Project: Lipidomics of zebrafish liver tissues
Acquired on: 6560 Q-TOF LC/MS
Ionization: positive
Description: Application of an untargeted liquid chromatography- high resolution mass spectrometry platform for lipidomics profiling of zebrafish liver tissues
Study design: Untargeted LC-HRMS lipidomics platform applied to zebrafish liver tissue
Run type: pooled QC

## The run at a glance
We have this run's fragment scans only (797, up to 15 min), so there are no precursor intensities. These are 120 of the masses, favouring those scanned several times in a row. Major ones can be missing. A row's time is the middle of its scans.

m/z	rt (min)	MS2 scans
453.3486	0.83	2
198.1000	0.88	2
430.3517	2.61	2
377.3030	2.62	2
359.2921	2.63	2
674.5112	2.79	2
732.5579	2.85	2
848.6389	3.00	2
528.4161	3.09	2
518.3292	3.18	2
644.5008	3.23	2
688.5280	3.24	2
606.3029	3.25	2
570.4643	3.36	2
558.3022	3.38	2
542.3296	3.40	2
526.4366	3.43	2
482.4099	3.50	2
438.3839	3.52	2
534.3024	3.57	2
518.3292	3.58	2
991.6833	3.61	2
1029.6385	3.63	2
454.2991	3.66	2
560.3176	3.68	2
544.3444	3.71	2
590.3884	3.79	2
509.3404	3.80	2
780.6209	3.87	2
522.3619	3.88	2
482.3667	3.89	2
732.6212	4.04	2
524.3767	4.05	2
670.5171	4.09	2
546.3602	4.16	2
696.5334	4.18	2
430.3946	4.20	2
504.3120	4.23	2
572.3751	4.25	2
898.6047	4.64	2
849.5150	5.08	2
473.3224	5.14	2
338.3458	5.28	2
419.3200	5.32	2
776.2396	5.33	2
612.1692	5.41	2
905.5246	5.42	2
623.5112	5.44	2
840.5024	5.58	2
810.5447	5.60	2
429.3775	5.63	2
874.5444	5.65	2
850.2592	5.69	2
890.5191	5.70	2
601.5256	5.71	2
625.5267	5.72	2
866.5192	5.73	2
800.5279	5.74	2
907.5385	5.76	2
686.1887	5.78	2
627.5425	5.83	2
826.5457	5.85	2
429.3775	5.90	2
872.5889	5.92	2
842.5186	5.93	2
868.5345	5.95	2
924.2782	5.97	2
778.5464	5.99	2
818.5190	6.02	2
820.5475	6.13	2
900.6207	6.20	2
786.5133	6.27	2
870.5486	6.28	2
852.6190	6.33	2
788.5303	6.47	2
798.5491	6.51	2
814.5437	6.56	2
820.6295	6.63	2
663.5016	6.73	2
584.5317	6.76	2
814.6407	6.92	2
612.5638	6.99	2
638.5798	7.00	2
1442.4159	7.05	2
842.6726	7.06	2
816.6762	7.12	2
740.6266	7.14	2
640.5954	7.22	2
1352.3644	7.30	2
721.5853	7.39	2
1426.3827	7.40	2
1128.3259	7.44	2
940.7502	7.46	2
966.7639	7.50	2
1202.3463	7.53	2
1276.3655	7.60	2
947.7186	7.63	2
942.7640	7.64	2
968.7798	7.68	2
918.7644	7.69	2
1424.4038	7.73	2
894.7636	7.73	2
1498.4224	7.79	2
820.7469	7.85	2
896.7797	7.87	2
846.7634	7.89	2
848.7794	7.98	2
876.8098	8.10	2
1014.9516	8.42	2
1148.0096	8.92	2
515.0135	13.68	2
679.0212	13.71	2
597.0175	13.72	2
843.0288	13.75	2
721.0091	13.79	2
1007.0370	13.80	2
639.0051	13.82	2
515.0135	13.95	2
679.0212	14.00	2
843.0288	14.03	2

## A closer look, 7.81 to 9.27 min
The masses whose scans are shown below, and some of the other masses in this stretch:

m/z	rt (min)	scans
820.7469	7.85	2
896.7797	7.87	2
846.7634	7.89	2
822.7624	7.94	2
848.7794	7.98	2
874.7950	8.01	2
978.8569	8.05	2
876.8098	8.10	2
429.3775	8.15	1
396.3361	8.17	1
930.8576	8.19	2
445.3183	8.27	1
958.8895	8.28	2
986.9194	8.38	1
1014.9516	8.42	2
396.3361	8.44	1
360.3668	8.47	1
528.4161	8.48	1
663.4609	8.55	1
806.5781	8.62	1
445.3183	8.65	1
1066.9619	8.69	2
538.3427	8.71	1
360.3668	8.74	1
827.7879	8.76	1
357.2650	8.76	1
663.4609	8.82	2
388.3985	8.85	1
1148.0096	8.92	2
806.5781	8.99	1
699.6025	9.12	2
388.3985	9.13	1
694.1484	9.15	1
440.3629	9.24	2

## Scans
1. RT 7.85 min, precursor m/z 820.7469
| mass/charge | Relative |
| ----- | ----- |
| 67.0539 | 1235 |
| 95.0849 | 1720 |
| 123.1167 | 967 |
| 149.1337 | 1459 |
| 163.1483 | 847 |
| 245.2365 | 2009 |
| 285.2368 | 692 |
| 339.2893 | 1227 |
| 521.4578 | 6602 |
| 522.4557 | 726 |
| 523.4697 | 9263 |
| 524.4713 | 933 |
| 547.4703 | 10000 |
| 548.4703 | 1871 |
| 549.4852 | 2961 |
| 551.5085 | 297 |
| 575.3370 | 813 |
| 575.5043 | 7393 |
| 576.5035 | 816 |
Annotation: triacylglycerol; TG 48:2; C51H94O6; [M+NH4]+. Sum composition; the individual chains are not resolved.
Annotated peaks:
  67.0539 C5H7+
  95.0849 C7H11+
  123.1167 C9H15+
  163.1483 C12H19+
  339.2893 C21H39O3+
  521.4578 C33H61O4+
  523.4697 C33H63O4+
  547.4703 C35H63O4+
  548.4703 C34H62NO4+
  549.4852 C35H65O4+
  575.5043 C37H67O4+

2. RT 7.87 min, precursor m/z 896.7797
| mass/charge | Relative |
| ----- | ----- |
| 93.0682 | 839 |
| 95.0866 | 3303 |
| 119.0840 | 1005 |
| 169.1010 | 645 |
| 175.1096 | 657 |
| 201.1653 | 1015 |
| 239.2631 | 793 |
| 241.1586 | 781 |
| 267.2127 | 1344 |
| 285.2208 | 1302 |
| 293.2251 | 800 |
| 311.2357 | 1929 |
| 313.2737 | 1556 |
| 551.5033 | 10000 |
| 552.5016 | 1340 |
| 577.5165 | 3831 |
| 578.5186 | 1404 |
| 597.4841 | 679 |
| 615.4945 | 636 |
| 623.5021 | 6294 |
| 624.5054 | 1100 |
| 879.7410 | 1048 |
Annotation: Level 3: TG 54:6 | C57H98O6 | [M+NH4]+.
Annotated peaks:
  169.1010 C13H13+
  241.1586 C17H21O+
  285.2208 C20H29O+
  293.2251 C22H29+
  311.2357 C22H31O+
  313.2737 C19H37O3+
  551.5033 C35H67O4+
  552.5016 C34H66NO4+
  577.5165 C37H69O4+
  597.4841 C39H65O4+
  615.4945 C39H67O5+
  623.5021 C41H67O4+
  879.7410 C57H99O6+ loss of NH3

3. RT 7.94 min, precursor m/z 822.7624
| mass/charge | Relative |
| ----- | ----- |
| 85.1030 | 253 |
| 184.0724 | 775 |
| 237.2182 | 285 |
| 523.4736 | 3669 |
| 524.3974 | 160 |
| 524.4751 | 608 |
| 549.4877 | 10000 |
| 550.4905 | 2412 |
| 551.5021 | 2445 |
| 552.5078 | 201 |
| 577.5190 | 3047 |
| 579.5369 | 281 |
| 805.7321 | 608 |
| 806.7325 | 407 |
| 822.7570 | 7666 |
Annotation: Lipid: TG 48:1 (C51H96O6, [M+NH4]+). Sum composition; the individual chains are not resolved.
Annotated peaks:
  523.4736 C33H63O4+
  549.4877 C35H65O4+
  551.5021 C35H67O4+
  577.5190 C37H69O4+
  805.7321 C51H97O6+ loss of NH3
  822.7570 C51H100NO6+ precursor

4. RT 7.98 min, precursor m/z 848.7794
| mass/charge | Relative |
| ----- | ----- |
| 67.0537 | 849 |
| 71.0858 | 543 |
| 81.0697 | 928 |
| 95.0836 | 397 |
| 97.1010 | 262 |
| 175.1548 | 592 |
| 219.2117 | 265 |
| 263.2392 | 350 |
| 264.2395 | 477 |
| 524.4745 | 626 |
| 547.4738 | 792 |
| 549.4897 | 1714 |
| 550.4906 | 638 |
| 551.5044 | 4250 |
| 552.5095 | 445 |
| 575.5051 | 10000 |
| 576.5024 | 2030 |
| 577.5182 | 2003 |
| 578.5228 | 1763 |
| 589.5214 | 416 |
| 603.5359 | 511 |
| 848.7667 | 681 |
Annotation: Lipid: TG 50:2 (C53H98O6, [M+NH4]+).
Annotated peaks:
  67.0537 C5H7+
  71.0858 C5H11+
  81.0697 C6H9+
  547.4738 C35H63O4+
  549.4897 C35H65O4+
  551.5044 C35H67O4+
  575.5051 C37H67O4+
  577.5182 C37H69O4+
  589.5214 C38H69O4+
  603.5359 C39H71O4+
  848.7667 C53H102NO6+ precursor

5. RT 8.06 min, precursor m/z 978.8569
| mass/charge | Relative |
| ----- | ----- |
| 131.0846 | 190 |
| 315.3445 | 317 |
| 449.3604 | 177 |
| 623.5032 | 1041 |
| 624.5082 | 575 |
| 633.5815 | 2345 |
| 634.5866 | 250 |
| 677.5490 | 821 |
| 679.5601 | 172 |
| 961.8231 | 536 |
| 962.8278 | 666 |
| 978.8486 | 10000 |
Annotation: C63H112NO6+; most likely C63H108O6 as [M+NH4]+. No structure assigned. Estimated probability 0.99. Class: Glycerolipids.
Annotated peaks:
  131.0846 C10H11+
  449.3604 C28H49O4+
  623.5032 C41H67O4+
  624.5082 C41H68O4+•
  633.5815 C41H77O4+
  677.5490 C45H73O4+
  961.8231 C63H109O6+ loss of NH3
  962.8278 C63H110O6+•
  978.8486 C63H112NO6+ precursor

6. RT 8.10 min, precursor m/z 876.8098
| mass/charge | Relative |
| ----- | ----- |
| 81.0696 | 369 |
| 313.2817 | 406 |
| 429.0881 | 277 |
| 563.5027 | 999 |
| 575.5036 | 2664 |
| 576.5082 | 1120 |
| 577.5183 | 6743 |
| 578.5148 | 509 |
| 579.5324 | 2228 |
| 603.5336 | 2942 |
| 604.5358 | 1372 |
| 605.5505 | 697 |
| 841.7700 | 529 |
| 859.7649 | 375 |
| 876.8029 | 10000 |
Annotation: [M+NH4]+ of TG 52:2, C55H102O6 (rule-based lipid annotation).
Annotated peaks:
  81.0696 C6H9+
  563.5027 C36H67O4+
  575.5036 C37H67O4+
  577.5183 C37H69O4+
  578.5148 C36H68NO4+
  579.5324 C37H71O4+
  603.5336 C39H71O4+
  605.5505 C39H73O4+
  876.8029 C55H106NO6+ precursor

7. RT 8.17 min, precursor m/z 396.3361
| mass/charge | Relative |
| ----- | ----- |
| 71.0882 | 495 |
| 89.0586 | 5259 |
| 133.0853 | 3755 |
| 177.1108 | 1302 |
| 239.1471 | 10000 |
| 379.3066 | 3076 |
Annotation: C20H46NO6+; most likely C20H42O6 as [M+NH4]+. No structure assigned. Estimated probability 0.99. Class: Organooxygen compounds.
Annotated peaks:
  89.0586 C4H9O2+
  133.0853 C6H13O3+
  177.1108 C8H17O4+
  239.1471 C10H23O6+ loss of C10H23N
  379.3066 C20H43O6+ loss of NH3
Possible structures for C20H42O6 [M+NH4]+ (probability):
  2-[2-[2-[2-(2-decoxyethoxy)ethoxy]ethoxy]ethoxy]ethanol, CCCCCCCCCCOCCOCCOCCOCCOCCO: 56%
  CCCCC(C)CCCCOCCOCCOCCOCCOCCO: 6%
  CCCCCC(CCC)COCCOCCOCCOCCOCCO: 4%
  something else: 34%

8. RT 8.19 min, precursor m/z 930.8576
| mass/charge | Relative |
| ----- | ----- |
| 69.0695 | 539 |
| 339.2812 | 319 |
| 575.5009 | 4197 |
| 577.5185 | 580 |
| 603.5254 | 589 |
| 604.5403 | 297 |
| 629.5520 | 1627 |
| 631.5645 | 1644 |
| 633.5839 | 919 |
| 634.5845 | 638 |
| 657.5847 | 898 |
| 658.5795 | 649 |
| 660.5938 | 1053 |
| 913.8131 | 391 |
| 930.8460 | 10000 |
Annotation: Composition C59H112NO6+; not identified further. Estimated probability 1.00. Class: Glycerolipids.
Annotated peaks:
  69.0695 C5H9+
  575.5009 C37H67O4+
  577.5185 C37H69O4+
  603.5254 C38H69NO4+•
  629.5520 C41H73O4+
  631.5645 C41H75O4+
  633.5839 C41H77O4+
  657.5847 C43H77O4+
  658.5795 C42H76NO4+
  660.5938 C42H78NO4+
  930.8460 C59H112NO6+ precursor

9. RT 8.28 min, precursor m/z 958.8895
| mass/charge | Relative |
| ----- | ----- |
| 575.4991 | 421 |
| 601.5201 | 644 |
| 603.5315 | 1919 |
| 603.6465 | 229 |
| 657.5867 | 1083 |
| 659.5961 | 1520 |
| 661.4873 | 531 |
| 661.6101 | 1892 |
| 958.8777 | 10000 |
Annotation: Composition C61H116NO6+; not identified further. Estimated probability 1.00. Class: Glycerolipids.
Annotated peaks:
  575.4991 C37H67O4+
  601.5201 C39H69O4+
  603.5315 C39H71O4+
  603.6465 C42H83O+
  659.5961 C43H79O4+
  661.6101 C43H81O4+
  958.8777 C61H116NO6+ precursor

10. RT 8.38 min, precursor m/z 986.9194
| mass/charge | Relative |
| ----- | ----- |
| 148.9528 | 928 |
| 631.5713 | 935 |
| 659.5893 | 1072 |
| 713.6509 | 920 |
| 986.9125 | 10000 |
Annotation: Composition C63H120NO6+; not identified further. A better scan would help confirm this.

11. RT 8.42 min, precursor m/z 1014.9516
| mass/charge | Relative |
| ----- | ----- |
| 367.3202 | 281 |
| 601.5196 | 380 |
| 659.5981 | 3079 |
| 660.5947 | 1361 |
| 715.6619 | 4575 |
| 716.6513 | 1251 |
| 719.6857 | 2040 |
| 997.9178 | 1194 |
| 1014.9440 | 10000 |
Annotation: Composition C65H124NO6+; not identified further. Estimated probability 0.99. Class: Glycerolipids.
Annotated peaks:
  367.3202 C23H43O3+
  601.5196 C39H69O4+
  659.5981 C43H79O4+
  660.5947 C42H78NO4+
  715.6619 C47H87O4+
  716.6513 C46H86NO4+
  719.6857 C47H91O4+
  997.9178 C65H121O6+ loss of NH3
  1014.9440 C65H124NO6+ precursor

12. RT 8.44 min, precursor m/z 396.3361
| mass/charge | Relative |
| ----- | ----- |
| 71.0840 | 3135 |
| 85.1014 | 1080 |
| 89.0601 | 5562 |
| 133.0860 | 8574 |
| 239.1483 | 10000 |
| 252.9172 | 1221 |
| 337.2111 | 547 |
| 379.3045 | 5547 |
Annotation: C20H46NO6+; most likely C20H42O6 as [M+NH4]+. No structure assigned. Estimated probability 0.97. Class: Organooxygen compounds.
Annotated peaks:
  85.1014 C6H13+
  89.0601 C4H9O2+
  133.0860 C6H13O3+
  239.1483 C10H23O6+ loss of C10H23N
  379.3045 C20H43O6+ loss of NH3
Possible structures for C20H42O6 [M+NH4]+ (probability):
  2-[2-[2-[2-(2-decoxyethoxy)ethoxy]ethoxy]ethoxy]ethanol, CCCCCCCCCCOCCOCCOCCOCCOCCO: 55%
  CCCCC(C)CCCCOCCOCCOCCOCCOCCO: 6%
  CCCCCC(CCC)COCCOCCOCCOCCOCCO: 4%
  something else: 35%

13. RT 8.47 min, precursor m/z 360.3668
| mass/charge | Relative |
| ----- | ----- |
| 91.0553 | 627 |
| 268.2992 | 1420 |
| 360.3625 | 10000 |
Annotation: [M]+ of C25H46N: Cetalkonium, CCCCCCCCCCCCCCCC[N+](C)(C)Cc1ccccc1, or an isomer much like it. Estimated probability 0.95. Class: Benzene and substituted derivatives.
Annotated peaks:
  268.2992 C18H38N+ loss of C7H8
  360.3625 C25H46N+ precursor
Possible structures for C25H46N [M]+ (probability):
  Cetalkonium, CCCCCCCCCCCCCCCC[N+](C)(C)Cc1ccccc1: 46%
  something else: 54%

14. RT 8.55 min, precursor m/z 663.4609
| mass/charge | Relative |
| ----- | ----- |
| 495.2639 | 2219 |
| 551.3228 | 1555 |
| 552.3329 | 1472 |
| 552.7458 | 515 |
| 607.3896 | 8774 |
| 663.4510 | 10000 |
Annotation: C42H64O4P+; most likely C42H63O4P as [M+H]+. No structure assigned. Estimated probability 0.90. Class: Organic phosphoric acids and derivatives.
Annotated peaks:
  495.2639 C30H40O4P+ loss of C12H24
  552.3329 C34H49O4P+•
  607.3896 C38H56O4P+ loss of C4H8
  663.4510 C42H64O4P+ precursor

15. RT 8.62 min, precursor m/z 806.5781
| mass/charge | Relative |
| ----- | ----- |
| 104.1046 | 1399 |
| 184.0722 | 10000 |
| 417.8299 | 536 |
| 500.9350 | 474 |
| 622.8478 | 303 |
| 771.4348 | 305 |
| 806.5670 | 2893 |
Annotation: phosphatidylcholine; PC 38:6; C46H80NO8P; [M+H]+.
Annotated peaks:
  184.0722 C5H15NO4P+
  806.5670 C46H81NO8P+ precursor

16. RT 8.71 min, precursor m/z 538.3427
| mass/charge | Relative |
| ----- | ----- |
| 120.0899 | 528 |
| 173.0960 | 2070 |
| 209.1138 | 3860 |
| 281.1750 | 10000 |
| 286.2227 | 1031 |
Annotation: C29H48NO8+; most likely C29H44O8 as [M+NH4]+. No structure assigned. Estimated probability 0.89. Class: Benzene and substituted derivatives. A better scan would help confirm this.
Annotated peaks:
  173.0960 C12H13O+
  281.1750 C16H25O4+
Possible structures for C29H44O8 [M+NH4]+ (probability):
  COCC(C)OCC(O)COc1ccc(C(C)(C)c2ccc(OCC(O)COC(C)COC)cc2)cc1 (in silico): 16%
  something else: 84%

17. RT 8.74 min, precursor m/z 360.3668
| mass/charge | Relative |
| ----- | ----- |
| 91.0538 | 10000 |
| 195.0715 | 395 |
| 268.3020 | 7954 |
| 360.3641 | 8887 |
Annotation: [M]+ of C25H46N; a weak lead is Cetalkonium, CCCCCCCCCCCCCCCC[N+](C)(C)Cc1ccccc1 or something close to it. Estimated probability 0.54. Class: Benzene and substituted derivatives. A better scan would help confirm this.
Annotated peaks:
  91.0538 C7H7+
  360.3641 C25H46N+ precursor

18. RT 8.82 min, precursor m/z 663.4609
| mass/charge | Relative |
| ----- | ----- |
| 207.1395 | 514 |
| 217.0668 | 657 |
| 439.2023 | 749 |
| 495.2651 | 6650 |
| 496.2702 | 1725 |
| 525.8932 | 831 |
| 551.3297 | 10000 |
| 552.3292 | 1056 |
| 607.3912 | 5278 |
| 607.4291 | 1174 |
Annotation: [M+H]+ of C42H63O4P, probably Tris(2,4-di-tert-butylphenyl)phosphate, CC(C)(C)c1ccc(OP(=O)(Oc2ccc(C(C)(C)C)cc2C(C)(C)C)Oc2ccc(C(C)(C)C)cc2C(C)(C)C)c(C(C)(C)C)c1. Estimated probability 0.81. Class: Organic phosphoric acids and derivatives.
Annotated peaks:
  439.2023 C26H32O4P+
  495.2651 C30H40O4P+ loss of C12H24
  551.3297 C34H48O4P+ loss of C8H16
  607.3912 C38H56O4P+ loss of C4H8
  607.4291 C39H60O3P+ loss of C3H4O
Possible structures for C42H63O4P [M+H]+ (probability):
  Tris(2,4-di-tert-butylphenyl)phosphate, CC(C)(C)c1ccc(OP(=O)(Oc2ccc(C(C)(C)C)cc2C(C)(C)C)Oc2ccc(C(C)(C)C)cc2C(C)(C)C)c(C(C)(C)C)c1: 81%
  something else: 19%

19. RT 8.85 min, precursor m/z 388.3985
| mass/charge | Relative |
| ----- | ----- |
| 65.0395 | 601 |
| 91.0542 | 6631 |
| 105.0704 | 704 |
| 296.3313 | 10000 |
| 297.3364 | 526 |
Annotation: [M]+ of C27H50N: N-Benzyldimethylstearyl ammonium, CCCCCCCCCCCCCCCCCC[N+](C)(C)Cc1ccccc1, or an isomer much like it. Estimated probability 0.96. Class: Benzene and substituted derivatives.
Annotated peaks:
  65.0395 C5H5+
  91.0542 C7H7+
  105.0704 C8H9+
  296.3313 C20H42N+ loss of C7H8

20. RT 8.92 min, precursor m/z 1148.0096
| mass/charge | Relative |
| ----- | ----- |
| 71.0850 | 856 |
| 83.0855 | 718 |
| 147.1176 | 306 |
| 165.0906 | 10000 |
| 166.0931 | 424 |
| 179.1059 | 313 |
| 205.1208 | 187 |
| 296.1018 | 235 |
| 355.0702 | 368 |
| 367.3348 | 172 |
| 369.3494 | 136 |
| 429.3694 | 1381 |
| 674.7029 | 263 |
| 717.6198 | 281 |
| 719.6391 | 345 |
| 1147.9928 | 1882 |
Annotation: Fragments with one fitting formula: 83.0855 C6H11+, 71.0850 C5H11+.

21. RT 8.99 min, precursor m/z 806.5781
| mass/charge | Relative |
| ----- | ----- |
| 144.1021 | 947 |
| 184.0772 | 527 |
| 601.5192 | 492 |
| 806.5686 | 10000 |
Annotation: C46H81NO8P+; most likely C46H80NO8P as [M+H]+. No structure assigned. Estimated probability 0.78. Class: Glycerophospholipids.
Annotated peaks:
  144.1021 C7H14NO2+
  601.5192 C39H69O4+
  806.5686 C46H81NO8P+ precursor

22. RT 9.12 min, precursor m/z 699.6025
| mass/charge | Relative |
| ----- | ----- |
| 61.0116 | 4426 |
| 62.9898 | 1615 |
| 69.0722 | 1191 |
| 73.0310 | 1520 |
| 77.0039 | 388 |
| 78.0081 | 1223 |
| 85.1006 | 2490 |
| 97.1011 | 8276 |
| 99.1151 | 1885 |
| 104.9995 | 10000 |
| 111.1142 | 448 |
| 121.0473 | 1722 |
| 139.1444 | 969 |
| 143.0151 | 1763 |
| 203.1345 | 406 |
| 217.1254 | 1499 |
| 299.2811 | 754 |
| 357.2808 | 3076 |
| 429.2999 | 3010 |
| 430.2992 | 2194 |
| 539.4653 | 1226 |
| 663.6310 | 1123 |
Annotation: Fragments with one fitting formula: 97.1011 C7H13+, 85.1006 C6H13+.

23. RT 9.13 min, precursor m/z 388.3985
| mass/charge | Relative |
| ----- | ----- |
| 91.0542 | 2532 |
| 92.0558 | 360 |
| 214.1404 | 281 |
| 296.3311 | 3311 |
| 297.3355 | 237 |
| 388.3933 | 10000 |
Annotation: [M]+ of C27H50N: N-Benzyldimethylstearyl ammonium, CCCCCCCCCCCCCCCCCC[N+](C)(C)Cc1ccccc1, or an isomer much like it. Estimated probability 0.96. Class: Benzene and substituted derivatives.
Annotated peaks:
  91.0542 C7H7+
  296.3311 C20H42N+ loss of C7H8
  388.3933 C27H50N+ precursor

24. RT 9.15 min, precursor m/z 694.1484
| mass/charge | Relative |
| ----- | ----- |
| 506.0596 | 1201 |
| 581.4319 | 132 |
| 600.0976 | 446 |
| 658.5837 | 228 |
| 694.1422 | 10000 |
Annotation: Best ion formula, uncertain: C36H31N3O6P3+. Estimated probability 0.64.
Annotated peaks:
  600.0976 C30H25N3O5P3+ loss of C6H6O
  694.1422 C36H31N3O6P3+ precursor
Possible structures for C36H30N3O6P3 [M+H]+ (probability):
  c1ccc(OP2(Oc3ccccc3)=NP(Oc3ccccc3)(Oc3ccccc3)=NP(Oc3ccccc3)(Oc3ccccc3)=N2)cc1: 44%
  something else: 56%

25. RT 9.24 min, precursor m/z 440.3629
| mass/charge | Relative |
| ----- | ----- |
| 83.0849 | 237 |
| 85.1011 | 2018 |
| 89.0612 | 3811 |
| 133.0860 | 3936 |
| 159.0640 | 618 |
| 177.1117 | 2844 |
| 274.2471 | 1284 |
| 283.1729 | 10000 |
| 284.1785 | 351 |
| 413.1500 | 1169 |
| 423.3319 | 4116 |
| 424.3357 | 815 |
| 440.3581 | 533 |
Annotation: [M+NH4]+ of C22H46O7; a weak lead is CCCCCCCCCCOCCOCCOCCOCCOCCOCCO or something close to it. Estimated probability 0.51. Class: Organooxygen compounds.
Annotated peaks:
  85.1011 C6H13+
  133.0860 C6H13O3+
  159.0640 C7H11O4+
  177.1117 C8H17O4+
  283.1729 C12H27O7+ loss of C10H23N
  423.3319 C22H47O7+ loss of NH3
  440.3581 C22H50NO7+ precursor
Possible structures for C22H46O7 [M+NH4]+ (probability):
  CCCCCCCCCCOCCOCCOCCOCCOCCOCCO: 42%
  CCCCCCCCC(C)OCCOCCOCCOCCOCCOCCO (in silico): 5%
  CCCCCC(CCC)COCCOCCOCCOCCOCCOCCO: 5%
  something else: 48%

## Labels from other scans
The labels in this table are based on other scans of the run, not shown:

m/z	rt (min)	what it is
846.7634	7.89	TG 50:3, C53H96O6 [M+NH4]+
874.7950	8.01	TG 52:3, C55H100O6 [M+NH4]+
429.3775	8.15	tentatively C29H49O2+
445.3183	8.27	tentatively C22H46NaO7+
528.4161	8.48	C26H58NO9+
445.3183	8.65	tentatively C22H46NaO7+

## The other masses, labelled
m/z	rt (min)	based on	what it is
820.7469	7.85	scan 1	TG 48:2, C51H94O6 [M+NH4]+
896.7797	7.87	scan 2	TG 54:6, C57H98O6 [M+NH4]+
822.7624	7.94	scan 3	TG 48:1, C51H96O6 [M+NH4]+
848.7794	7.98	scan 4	TG 50:2, C53H98O6 [M+NH4]+
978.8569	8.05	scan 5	probably C63H108O6 [M+NH4]+
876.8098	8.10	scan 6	TG 52:2, C55H102O6 [M+NH4]+
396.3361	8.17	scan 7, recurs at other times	probably C20H42O6 [M+NH4]+ (perhaps background, or a peak's tail)
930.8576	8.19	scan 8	C59H112NO6+
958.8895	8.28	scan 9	C61H116NO6+
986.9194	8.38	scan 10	probably C63H120NO6+
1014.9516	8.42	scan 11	C65H124NO6+
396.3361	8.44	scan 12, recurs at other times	probably C20H42O6 [M+NH4]+ (perhaps background, or a peak's tail)
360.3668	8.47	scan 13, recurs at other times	Cetalkonium or an isomer, C25H46N [M]+, usually a lab contaminant (perhaps background, or a peak's tail)
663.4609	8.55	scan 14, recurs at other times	probably C42H63O4P [M+H]+ (perhaps background, or a peak's tail)
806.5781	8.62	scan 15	PC 38:6, C46H80NO8P [M+H]+
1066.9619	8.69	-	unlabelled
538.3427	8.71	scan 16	probably C29H44O8 [M+NH4]+
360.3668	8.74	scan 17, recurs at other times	tentatively Cetalkonium or an isomer, C25H46N [M]+, usually a lab contaminant (perhaps background, or a peak's tail)
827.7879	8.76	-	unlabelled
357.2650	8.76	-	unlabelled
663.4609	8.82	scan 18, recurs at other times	likely Tris(2,4-di-tert-butylphenyl)phosphate, C42H63O4P [M+H]+, usually a lab contaminant (perhaps background, or a peak's tail)
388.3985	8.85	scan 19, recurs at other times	N-Benzyldimethylstearyl ammonium or an isomer, C27H50N [M]+, usually a lab contaminant (perhaps background, or a peak's tail)
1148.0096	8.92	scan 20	unlabelled
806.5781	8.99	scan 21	probably C46H80NO8P [M+H]+
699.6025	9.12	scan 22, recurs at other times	unlabelled (perhaps background, or a peak's tail)
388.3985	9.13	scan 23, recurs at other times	N-Benzyldimethylstearyl ammonium or an isomer, C27H50N [M]+, usually a lab contaminant (perhaps background, or a peak's tail)
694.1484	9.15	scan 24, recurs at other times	tentatively C36H31N3O6P3+ (perhaps background, or a peak's tail)
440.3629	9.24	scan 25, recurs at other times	tentatively CCCCCCCCCCOCCOCCOCCOCCOCCOCCO or an isomer, C22H46O7 [M+NH4]+, usually a lab contaminant (perhaps background, or a peak's tail)